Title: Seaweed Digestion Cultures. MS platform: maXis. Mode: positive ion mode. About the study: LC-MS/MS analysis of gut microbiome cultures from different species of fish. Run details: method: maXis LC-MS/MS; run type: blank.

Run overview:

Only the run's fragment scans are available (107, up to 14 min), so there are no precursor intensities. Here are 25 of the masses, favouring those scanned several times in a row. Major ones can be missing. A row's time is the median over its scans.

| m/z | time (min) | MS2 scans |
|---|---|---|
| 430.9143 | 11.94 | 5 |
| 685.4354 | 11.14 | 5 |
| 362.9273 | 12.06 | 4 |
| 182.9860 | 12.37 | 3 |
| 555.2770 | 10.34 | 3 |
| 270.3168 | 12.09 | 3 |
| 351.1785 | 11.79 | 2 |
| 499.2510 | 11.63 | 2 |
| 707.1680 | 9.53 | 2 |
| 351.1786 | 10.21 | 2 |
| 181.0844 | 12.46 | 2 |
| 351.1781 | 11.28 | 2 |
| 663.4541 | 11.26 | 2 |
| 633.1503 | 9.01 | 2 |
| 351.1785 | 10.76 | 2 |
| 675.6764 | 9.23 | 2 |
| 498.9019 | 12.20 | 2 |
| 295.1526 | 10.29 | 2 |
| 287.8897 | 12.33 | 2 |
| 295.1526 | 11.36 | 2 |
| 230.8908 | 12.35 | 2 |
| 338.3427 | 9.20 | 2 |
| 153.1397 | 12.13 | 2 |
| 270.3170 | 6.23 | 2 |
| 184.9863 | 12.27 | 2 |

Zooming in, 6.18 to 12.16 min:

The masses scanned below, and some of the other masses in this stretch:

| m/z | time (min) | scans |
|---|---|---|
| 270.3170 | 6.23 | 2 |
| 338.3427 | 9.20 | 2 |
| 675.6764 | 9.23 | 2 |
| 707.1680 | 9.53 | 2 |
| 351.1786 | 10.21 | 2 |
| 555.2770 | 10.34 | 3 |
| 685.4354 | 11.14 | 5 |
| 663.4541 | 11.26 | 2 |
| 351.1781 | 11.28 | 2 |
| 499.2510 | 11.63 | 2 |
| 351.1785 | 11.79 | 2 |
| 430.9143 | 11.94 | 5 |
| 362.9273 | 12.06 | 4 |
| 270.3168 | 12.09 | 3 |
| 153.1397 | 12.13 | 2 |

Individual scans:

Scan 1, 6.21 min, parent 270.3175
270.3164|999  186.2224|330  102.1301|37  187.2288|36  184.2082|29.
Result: Ion formula C18H40N+; adduct and structure open.
Peaks:
  186.2224 C12H28N+ (loss of C6H12)
  270.3164 precursor

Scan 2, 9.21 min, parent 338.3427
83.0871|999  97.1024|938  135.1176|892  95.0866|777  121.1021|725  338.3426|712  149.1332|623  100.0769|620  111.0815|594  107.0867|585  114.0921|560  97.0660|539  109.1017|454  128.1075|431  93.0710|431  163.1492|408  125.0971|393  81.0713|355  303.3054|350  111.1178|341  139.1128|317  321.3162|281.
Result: Ion formula C22H44NO+; adduct and structure open.
Peaks:
  81.0713 C6H9+
  83.0871 C6H11+
  93.0710 C7H9+
  95.0866 C7H11+
  97.0660 C6H9O+
  97.1024 C7H13+
  100.0769 C5H10NO+
  107.0867 C8H11+
  109.1017 C8H13+
  111.0815 C7H11O+
  111.1178 C8H15+
  114.0921 C6H12NO+
  121.1021 C9H13+
  125.0971 C8H13O+
  128.1075 C7H14NO+
  135.1176 C10H15+
  139.1128 C9H15O+
  149.1332 C11H17+
  163.1492 C12H19+
  303.3054 C22H39+ (loss of H2O + NH3)
  321.3162 C22H41O+ (loss of NH3)
  338.3426 precursor

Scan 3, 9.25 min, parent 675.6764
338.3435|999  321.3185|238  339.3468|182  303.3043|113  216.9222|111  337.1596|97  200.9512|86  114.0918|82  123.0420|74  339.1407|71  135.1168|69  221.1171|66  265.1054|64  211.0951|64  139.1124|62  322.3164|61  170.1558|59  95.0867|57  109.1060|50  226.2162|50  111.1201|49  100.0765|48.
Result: Ion formula C44H87N2O2+; adduct and structure open.
Peaks:
  95.0867 C7H11+
  100.0765 C5H10NO+
  114.0918 C6H12NO+
  135.1168 C10H15+
  139.1124 C9H15O+
  170.1558 C10H20NO+
  226.2162 C14H28NO+
  303.3043 C22H39+
  321.3185 C22H41O+
  338.3435 C22H44NO+

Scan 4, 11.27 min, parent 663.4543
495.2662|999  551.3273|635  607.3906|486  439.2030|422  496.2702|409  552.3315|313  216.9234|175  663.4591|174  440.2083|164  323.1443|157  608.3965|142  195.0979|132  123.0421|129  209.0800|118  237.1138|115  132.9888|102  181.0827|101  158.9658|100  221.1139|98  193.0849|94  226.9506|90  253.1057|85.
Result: [M+H]+ of C42H63O4P. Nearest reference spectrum Tris(2,4-di-tert-butylphenyl)phosphate, CC(C)(C)c1ccc(OP(=O)(Oc2ccc(C(C)(C)C)cc2C(C)(C)C)Oc2ccc(C(C)(C)C)cc2C(C)(C)C)c(C(C)(C)C)c1; the fit is partial, so an isomer is as likely.
Peaks:
  439.2030 C26H32O4P+
  495.2662 C30H40O4P+
  551.3273 C34H48O4P+
  607.3906 C38H56O4P+ (loss of C4H8)
  663.4591 precursor

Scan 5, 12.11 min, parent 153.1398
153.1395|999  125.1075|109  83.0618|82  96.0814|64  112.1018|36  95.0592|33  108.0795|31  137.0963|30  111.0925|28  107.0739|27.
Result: Ion formula C9H17N2+; adduct and structure open.
Peaks:
  83.0618 C4H7N2+ (loss of C5H10)
  95.0592 C5H7N2+ (loss of C4H10)
  96.0814 C6H10N+ (loss of C3H7N)
  111.0925 C6H11N2+ (loss of C3H6)
  125.1075 C7H13N2+ (loss of C2H4)
  153.1395 precursor

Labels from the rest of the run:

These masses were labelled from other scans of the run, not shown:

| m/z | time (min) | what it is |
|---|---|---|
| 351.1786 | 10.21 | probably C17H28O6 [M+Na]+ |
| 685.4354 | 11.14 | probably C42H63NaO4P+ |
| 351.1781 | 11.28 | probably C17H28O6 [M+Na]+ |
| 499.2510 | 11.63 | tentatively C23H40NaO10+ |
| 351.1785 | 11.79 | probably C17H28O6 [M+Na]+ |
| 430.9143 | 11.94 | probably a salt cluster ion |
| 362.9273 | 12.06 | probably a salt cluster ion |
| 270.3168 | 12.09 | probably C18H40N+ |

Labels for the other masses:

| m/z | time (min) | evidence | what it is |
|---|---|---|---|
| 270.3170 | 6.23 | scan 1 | C18H40N+ |
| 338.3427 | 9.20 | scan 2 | C22H44NO+ |
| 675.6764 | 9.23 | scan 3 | C44H87N2O2+ |
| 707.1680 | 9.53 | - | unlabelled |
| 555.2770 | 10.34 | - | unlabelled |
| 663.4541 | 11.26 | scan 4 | tentatively Tris(2,4-di-tert-butylphenyl)phosphate or an isomer, C42H63O4P [M+H]+, usually a lab contaminant |
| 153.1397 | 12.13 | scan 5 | C9H17N2+ |